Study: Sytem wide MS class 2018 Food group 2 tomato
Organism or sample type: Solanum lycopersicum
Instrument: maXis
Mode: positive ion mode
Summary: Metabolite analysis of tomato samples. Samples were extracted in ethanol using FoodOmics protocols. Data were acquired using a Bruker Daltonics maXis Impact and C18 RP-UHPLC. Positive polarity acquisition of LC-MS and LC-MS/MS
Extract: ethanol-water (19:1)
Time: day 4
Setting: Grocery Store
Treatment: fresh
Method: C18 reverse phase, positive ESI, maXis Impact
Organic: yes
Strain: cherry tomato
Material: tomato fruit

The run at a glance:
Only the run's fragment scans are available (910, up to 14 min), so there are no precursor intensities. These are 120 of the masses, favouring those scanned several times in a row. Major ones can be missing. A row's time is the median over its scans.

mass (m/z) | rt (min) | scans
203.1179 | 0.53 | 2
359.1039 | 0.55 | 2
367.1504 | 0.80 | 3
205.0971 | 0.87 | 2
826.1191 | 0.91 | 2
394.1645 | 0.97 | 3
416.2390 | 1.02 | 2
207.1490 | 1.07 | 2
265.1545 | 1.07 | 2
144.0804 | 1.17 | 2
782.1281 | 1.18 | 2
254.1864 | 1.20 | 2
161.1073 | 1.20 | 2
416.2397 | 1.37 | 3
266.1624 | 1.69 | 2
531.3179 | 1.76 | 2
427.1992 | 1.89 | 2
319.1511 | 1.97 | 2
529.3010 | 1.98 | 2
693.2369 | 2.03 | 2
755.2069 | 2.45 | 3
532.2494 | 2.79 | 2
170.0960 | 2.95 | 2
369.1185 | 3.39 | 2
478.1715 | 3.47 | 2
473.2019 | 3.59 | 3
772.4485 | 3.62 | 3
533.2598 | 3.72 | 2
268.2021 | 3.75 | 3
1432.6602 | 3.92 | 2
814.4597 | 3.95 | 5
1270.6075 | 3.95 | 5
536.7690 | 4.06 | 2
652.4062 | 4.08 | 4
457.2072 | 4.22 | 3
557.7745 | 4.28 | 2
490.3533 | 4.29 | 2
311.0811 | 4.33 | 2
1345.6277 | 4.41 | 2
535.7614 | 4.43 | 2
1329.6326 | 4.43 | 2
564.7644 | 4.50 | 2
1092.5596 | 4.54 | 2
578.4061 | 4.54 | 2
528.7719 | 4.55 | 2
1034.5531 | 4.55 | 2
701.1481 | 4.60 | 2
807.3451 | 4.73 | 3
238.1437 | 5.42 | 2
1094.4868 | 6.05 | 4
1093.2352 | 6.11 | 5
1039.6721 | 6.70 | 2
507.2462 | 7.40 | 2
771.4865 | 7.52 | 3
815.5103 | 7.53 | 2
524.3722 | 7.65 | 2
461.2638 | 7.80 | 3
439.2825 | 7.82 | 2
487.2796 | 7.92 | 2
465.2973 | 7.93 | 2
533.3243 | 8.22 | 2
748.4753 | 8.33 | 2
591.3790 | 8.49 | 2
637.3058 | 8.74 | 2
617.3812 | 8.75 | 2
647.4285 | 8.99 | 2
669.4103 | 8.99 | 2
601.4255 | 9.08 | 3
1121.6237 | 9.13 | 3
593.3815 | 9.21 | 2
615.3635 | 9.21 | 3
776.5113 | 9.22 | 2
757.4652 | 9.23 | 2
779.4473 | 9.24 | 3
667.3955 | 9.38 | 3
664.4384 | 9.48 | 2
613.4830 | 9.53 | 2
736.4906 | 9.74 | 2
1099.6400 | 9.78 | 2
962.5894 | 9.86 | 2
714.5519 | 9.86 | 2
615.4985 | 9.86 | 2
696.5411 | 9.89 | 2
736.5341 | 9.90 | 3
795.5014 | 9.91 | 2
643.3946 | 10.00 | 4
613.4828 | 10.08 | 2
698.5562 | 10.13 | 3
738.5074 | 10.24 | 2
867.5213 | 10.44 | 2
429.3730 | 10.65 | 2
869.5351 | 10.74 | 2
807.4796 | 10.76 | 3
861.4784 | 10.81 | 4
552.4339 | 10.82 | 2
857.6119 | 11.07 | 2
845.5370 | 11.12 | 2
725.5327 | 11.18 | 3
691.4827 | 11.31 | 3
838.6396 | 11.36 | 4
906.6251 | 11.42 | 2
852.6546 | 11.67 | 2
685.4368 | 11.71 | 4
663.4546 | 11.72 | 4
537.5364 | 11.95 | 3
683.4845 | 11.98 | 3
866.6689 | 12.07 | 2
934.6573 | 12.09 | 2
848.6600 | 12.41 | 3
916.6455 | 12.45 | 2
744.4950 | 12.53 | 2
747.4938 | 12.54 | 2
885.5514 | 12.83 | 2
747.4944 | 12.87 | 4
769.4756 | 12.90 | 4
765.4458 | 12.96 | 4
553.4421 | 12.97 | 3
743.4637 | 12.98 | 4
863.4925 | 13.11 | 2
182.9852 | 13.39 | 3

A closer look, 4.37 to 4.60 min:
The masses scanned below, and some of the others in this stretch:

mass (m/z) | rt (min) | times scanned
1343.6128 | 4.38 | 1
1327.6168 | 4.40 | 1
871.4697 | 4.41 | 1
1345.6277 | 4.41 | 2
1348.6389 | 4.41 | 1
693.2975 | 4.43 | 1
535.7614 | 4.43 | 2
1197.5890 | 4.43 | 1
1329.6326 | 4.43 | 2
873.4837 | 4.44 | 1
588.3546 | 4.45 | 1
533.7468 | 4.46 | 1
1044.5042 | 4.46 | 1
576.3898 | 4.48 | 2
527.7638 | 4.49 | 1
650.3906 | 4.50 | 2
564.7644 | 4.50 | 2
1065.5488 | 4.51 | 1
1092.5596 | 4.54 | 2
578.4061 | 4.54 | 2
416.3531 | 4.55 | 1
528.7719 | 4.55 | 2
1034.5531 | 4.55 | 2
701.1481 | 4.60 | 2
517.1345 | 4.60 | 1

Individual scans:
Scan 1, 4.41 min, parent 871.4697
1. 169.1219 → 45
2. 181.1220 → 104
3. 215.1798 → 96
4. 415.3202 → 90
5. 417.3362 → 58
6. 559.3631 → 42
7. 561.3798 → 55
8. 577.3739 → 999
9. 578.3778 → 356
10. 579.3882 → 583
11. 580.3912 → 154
Best ion formula, uncertain: C44H71O17+. (p = 0.74).
Fragment ions:
m/z 169.1219 C10H17O2+
m/z 181.1220 C11H17O2+
m/z 215.1798 C16H23+
m/z 415.3202 C27H43O3+
m/z 417.3362 C27H45O3+
m/z 559.3631 C33H51O7+
m/z 561.3798 C33H53O7+
m/z 577.3739 C33H53O8+
m/z 579.3882 C33H55O8+

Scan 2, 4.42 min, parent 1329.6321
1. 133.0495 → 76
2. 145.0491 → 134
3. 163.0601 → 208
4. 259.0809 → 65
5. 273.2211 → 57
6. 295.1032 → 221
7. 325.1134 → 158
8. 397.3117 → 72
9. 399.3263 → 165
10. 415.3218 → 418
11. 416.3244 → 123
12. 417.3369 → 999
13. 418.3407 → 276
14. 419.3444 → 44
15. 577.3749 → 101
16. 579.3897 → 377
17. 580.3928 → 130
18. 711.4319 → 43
Best ion formula, uncertain: C61H101O31+. (p = 0.53).
Fragment ions:
m/z 133.0495 C5H9O4+
m/z 145.0491 C6H9O4+
m/z 163.0601 C6H11O5+
m/z 259.0809 C11H15O7+
m/z 273.2211 C19H29O+
m/z 295.1032 C11H19O9+
m/z 325.1134 C12H21O10+
m/z 399.3263 C27H43O2+
m/z 415.3218 C27H43O3+
m/z 417.3369 C27H45O3+

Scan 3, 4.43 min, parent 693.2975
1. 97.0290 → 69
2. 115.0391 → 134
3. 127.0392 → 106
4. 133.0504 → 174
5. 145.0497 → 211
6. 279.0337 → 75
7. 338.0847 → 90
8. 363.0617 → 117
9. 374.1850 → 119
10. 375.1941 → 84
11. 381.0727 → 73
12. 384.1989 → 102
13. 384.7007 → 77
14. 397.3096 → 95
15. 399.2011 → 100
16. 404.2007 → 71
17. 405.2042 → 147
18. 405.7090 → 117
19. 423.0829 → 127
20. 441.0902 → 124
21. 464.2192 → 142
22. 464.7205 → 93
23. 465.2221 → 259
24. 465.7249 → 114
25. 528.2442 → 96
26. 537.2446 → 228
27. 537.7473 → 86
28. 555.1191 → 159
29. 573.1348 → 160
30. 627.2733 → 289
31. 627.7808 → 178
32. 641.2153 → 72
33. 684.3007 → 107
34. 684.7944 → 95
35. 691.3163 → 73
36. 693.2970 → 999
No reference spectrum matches. No formula scored well. Small ions: 145.0497 C6H9O4+, 127.0392 C6H7O3+, 115.0391 C5H7O3+, 97.0290 C5H5O2+.

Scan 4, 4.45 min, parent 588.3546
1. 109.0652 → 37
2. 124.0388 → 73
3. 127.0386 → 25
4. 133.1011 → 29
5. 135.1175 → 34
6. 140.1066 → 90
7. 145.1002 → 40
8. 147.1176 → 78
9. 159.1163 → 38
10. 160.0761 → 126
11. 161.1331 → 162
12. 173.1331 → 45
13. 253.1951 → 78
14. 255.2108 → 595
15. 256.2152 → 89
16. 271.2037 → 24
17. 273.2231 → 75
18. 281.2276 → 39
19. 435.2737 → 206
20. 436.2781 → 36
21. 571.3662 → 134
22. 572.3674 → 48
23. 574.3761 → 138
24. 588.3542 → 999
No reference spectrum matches. No formula scored well. Small ions: 159.1163 C12H15+, 140.1066 C8H14NO+, 109.0652 C7H9O+.

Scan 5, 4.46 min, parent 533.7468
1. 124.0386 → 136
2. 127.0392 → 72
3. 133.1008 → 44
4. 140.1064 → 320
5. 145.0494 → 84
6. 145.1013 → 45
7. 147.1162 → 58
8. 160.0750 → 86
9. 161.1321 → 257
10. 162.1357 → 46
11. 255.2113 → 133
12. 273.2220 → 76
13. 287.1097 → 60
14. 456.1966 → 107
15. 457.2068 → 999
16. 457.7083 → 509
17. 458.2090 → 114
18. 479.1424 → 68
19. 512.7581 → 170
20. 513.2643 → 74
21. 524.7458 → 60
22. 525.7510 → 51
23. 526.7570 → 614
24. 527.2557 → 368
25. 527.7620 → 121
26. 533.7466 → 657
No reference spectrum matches. No formula scored well. Small ions: 161.1321 C12H17+, 147.1162 C11H15+, 145.0494 C6H9O4+, 127.0392 C6H7O3+.

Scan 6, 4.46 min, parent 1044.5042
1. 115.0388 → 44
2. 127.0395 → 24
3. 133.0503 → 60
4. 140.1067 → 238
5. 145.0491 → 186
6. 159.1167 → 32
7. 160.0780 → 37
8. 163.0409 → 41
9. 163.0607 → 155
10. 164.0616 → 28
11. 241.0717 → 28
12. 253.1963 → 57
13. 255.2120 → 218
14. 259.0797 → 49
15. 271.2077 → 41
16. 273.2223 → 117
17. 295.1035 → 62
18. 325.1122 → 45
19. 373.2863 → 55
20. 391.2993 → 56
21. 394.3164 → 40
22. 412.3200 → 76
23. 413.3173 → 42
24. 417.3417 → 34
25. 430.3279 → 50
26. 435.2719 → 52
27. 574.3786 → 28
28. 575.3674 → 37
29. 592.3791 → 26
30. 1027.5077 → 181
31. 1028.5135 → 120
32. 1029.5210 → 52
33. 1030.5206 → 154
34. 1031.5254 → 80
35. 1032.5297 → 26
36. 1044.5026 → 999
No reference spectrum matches. No formula scored well. Small ions: 159.1167 C12H15+, 140.1067 C8H14NO+, 127.0395 C6H7O3+, 115.0388 C5H7O3+.

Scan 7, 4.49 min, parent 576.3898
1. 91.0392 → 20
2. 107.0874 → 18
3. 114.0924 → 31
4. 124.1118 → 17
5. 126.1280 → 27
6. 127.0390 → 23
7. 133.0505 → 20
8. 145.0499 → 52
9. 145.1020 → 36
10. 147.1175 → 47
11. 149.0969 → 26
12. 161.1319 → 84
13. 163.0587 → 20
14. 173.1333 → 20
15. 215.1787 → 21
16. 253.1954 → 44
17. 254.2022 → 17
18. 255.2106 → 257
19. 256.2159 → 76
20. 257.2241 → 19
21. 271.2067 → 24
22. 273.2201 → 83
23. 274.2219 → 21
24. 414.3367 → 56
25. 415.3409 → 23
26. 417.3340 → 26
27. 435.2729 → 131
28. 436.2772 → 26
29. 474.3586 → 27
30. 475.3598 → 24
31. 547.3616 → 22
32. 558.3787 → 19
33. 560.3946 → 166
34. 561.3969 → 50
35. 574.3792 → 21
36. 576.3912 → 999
C33H54NO7+; most likely C33H53NO7 as [M+H]+. No structure assigned. (p = 0.82).
Chance of each structure for C33H53NO7 [M+H]+:
3beta-{O-glucopyranosyloxy}-22alphaN-spirosol-5-ene, CC1CCC2(NC1)OC1CC3C4CC=C5CC(OC6OC(CO)C(O)C(O)C6O)CCC5(C)C4CCC3(C)C1C2C 23%
not listed 77%
Fragment ions:
m/z 91.0392 C3H7O3+
m/z 124.1118 C8H14N+
m/z 126.1280 C8H16N+
m/z 127.0390 C6H7O3+
m/z 145.0499 C6H9O4+
m/z 145.1020 C11H13+
m/z 147.1175 C11H15+
m/z 149.0969 C10H13O+
m/z 161.1319 C12H17+
m/z 173.1333 C13H17+
m/z 215.1787 C16H23+
m/z 253.1954 C19H25+
m/z 255.2106 C19H27+
m/z 273.2201 C19H29O+
m/z 414.3367 C27H44NO2+
m/z 435.2729 C25H39O6+
m/z 474.3586 C29H48NO4+
m/z 547.3616 C32H51O7+ loss of CH3N
m/z 558.3787 C33H52NO6+ loss of H2O
m/z 576.3912 C33H54NO7+ (precursor)

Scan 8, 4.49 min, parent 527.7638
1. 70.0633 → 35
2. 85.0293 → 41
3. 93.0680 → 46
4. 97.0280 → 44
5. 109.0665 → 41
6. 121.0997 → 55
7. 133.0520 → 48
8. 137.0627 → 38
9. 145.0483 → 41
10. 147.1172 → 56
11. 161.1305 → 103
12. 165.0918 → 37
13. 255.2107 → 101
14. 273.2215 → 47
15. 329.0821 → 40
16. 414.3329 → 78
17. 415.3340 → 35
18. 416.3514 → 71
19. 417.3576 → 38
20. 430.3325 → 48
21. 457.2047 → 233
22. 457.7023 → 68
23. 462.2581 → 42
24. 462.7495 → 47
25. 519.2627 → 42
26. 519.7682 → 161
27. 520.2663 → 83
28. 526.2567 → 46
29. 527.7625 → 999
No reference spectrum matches. No formula scored well. Small ions: 147.1172 C11H15+, 97.0280 C5H5O2+.

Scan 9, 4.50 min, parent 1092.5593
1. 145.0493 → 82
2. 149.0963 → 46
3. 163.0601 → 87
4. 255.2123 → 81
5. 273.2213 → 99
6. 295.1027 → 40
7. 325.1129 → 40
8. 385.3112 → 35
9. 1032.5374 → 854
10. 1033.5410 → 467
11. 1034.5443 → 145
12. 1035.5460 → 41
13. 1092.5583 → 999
Best ion formula, uncertain: C52H86NO23+. (p = 0.53).
Chance of each structure for C52H85NO23 [M+H]+:
CC(=O)OC1CC(C)CNC12OC1CC3C4CCC5CC(OC6OC(CO)C(OC7OC(CO)C(O)C(OC8OCC(O)C(O)C8O)C7OC7OC(CO)C(O)C(O)C7O)C(O)C6O)CCC5(C)C4CCC3(C)C1C2C 40%
not listed 60%
Fragment ions:
m/z 145.0493 C6H9O4+
m/z 149.0963 C10H13O+
m/z 163.0601 C6H11O5+
m/z 273.2213 C19H29O+
m/z 295.1027 C11H19O9+
m/z 325.1129 C12H21O10+
m/z 385.3112 C26H41O2+
m/z 1032.5374 C50H82NO21+ loss of C2H4O2
m/z 1033.5410 C50H83NO21+•
m/z 1092.5583 C52H86NO23+ (precursor)

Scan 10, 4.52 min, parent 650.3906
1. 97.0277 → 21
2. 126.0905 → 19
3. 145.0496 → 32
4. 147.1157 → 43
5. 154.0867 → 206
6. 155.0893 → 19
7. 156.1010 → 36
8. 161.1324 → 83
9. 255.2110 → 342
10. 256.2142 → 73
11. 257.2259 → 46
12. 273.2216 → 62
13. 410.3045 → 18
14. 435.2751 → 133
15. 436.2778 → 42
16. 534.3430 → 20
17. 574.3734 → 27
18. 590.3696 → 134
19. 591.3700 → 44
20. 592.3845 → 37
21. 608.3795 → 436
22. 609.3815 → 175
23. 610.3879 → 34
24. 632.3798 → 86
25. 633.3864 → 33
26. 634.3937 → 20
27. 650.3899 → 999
Best ion formula, uncertain: C35H56NO10+. (p = 0.74).
Fragment ions:
m/z 97.0277 C5H5O2+
m/z 126.0905 C7H12NO+
m/z 145.0496 C6H9O4+
m/z 147.1157 C11H15+
m/z 154.0867 C8H12NO2+
m/z 156.1010 C8H14NO2+
m/z 161.1324 C12H17+
m/z 255.2110 C19H27+
m/z 257.2259 C19H29+
m/z 273.2216 C19H29O+
m/z 410.3045 C27H40NO2+
m/z 435.2751 C25H39O6+
m/z 534.3430 C30H48NO7+
m/z 574.3734 C33H52NO7+ loss of C2H4O3
m/z 590.3696 C33H52NO8+ loss of C2H4O2
m/z 592.3845 C33H54NO8+ loss of C2H2O2
m/z 608.3795 C33H54NO9+ loss of C2H2O
m/z 632.3798 C35H54NO9+ loss of H2O
m/z 650.3899 C35H56NO10+ (precursor)

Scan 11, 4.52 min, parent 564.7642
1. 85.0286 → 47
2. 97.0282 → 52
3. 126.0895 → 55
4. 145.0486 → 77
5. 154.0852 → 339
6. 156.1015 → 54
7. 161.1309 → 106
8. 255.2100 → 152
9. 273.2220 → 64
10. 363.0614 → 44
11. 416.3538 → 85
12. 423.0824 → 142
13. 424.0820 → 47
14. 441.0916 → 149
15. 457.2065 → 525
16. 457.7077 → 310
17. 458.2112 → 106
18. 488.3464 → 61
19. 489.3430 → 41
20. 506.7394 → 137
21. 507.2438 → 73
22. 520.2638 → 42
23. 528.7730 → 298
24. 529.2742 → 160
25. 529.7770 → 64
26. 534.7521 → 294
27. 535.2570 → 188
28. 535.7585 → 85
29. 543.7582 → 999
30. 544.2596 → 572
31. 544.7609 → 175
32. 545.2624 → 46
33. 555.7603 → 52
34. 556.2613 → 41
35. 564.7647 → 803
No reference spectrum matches. No formula scored well. Mass differences fit CH2O to 534.7521. Small ions: 156.1015 C8H14NO2+, 97.0282 C5H5O2+.

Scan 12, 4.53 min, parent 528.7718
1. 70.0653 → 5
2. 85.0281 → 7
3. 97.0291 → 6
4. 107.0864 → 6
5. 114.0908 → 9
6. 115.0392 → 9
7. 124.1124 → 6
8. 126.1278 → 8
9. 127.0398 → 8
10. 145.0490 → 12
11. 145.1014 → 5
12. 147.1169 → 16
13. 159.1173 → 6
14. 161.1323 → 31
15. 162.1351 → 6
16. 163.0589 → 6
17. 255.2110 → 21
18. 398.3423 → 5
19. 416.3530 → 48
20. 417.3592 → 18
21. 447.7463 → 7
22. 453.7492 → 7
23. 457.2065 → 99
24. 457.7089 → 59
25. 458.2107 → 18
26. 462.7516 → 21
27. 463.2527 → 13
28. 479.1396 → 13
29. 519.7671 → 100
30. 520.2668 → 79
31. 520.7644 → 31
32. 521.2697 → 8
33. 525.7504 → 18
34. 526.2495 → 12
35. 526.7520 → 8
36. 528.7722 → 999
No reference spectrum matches. No formula scored well. Small ions: 161.1323 C12H17+, 159.1173 C12H15+, 147.1169 C11H15+, 145.1014 C11H13+, 126.1278 C8H16N+, 124.1124 C8H14N+, 115.0392 C5H7O3+, 85.0281 C4H5O2+, 70.0653 C4H8N+.

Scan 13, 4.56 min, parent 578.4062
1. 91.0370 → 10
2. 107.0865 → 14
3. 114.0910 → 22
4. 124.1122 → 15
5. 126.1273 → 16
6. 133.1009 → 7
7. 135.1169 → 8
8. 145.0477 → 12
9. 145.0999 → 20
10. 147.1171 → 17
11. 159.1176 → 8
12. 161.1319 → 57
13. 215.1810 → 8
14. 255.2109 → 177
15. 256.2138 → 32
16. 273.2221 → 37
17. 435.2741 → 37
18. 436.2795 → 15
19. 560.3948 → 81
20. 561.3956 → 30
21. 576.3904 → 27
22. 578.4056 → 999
[M+H]+ of C33H55NO7; probably CC1CCC2(NC1)OC1CC3C4CCC5CC(OC6OC(CO)C(O)C(O)C6O)CCC5(C)C4CCC3(C)C1C2C or a near isomer. (p = 0.71). Class: Steroids and steroid derivatives.
Fragment ions:
m/z 114.0910 C6H12NO+
m/z 124.1122 C8H14N+
m/z 126.1273 C8H16N+
m/z 133.1009 C10H13+
m/z 135.1169 C10H15+
m/z 147.1171 C11H15+
m/z 159.1176 C12H15+
m/z 161.1319 C12H17+
m/z 255.2109 C19H27+
m/z 273.2221 C19H29O+
m/z 435.2741 C25H39O6+
m/z 560.3948 C33H54NO6+ loss of H2O
m/z 578.4056 C33H56NO7+ (precursor)

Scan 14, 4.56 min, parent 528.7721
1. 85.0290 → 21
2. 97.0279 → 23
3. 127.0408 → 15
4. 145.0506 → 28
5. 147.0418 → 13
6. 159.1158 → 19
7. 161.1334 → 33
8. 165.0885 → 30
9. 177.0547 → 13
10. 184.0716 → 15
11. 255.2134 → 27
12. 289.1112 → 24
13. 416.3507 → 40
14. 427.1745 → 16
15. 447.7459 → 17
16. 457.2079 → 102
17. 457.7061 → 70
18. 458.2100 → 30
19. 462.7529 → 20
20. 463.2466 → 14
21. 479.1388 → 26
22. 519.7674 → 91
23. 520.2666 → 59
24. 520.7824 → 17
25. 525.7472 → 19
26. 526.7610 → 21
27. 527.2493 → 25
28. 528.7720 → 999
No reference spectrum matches. No formula scored well. Small ions: 145.0506 C7H5N4+, 85.0290 C4H5O2+.

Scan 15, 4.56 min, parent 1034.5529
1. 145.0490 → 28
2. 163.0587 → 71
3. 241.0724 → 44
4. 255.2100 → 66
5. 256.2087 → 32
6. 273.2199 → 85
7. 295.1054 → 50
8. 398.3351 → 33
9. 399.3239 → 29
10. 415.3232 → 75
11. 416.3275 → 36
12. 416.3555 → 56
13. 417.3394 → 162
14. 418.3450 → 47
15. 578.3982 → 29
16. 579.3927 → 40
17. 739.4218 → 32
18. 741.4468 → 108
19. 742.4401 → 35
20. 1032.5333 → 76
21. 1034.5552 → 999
[M+H]+ of C50H83NO21; a weak lead is Tomatine, CC1CCC2(NC1)OC1CC3C4CCC5CC(OC6OC(CO)C(OC7OC(CO)C(O)C(OC8OCC(O)C(O)C8O)C7OC7OC(CO)C(O)C(O)C7O)C(O)C6O)CCC5(C)C4CCC3(C)C1C2C or something close to it. (p = 0.55). Class: Steroids and steroid derivatives.
Fragment ions:
m/z 145.0490 C6H9O4+
m/z 241.0724 C14H11NO3+•
m/z 255.2100 C19H27+
m/z 273.2199 C19H29O+
m/z 295.1054 C14H17NO6+•
m/z 399.3239 C27H43O2+
m/z 415.3232 C30H41N+•
m/z 417.3394 C30H43N+•
m/z 578.3982 C37H54O5+•
m/z 579.3927 C36H53NO5+•
m/z 1034.5552 C50H84NO21+ (precursor)

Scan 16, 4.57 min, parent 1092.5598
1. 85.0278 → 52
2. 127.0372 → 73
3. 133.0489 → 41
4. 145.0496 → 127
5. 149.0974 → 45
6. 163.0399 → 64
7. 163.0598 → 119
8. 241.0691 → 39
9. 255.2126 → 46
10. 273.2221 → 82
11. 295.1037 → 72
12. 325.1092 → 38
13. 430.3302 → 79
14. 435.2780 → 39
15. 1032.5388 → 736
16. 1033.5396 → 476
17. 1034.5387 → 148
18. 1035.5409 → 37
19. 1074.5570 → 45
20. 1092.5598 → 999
Best ion formula, uncertain: C52H86NO23+. (p = 0.53).
Chance of each structure for C52H85NO23 [M+H]+:
CC(=O)OC1CC(C)CNC12OC1CC3C4CCC5CC(OC6OC(CO)C(OC7OC(CO)C(O)C(OC8OCC(O)C(O)C8O)C7OC7OC(CO)C(O)C(O)C7O)C(O)C6O)CCC5(C)C4CCC3(C)C1C2C 40%
not listed 60%
Fragment ions:
m/z 85.0278 C4H5O2+
m/z 133.0489 C5H9O4+
m/z 145.0496 C6H9O4+
m/z 163.0598 C6H11O5+
m/z 273.2221 C19H29O+
m/z 430.3302 C27H44NO3+
m/z 1032.5388 C50H82NO21+ loss of C2H4O2
m/z 1092.5598 C52H86NO23+ (precursor)

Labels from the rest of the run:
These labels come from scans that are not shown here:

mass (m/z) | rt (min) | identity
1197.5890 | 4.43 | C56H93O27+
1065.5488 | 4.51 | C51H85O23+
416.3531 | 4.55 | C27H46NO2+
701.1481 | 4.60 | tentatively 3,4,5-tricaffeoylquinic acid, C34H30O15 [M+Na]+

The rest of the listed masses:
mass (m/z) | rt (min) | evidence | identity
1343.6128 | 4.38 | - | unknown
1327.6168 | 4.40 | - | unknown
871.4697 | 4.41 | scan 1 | tentatively C44H71O17+
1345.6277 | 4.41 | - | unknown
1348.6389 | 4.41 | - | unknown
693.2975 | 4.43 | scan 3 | unknown
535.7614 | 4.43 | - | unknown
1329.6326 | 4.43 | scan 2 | tentatively C61H101O31+
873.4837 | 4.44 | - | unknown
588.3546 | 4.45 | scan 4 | unknown
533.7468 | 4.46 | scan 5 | unknown
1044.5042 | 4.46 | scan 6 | unknown
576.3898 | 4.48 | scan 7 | probably C33H53NO7 [M+H]+
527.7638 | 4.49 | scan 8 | unknown
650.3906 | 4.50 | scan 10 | tentatively C35H56NO10+
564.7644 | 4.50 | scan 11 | unknown
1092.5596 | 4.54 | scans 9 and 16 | tentatively C52H86NO23+
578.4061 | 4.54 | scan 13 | likely CC1CCC2(NC1)OC1CC3C4CCC5CC(OC6OC(CO)C(O)C(O)C6O)CCC5(C)C4CCC3(C)C1C2C or an isomer, C33H55NO7 [M+H]+
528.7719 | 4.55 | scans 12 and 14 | unknown
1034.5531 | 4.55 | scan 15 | tentatively Tomatine or an isomer, C50H83NO21 [M+H]+
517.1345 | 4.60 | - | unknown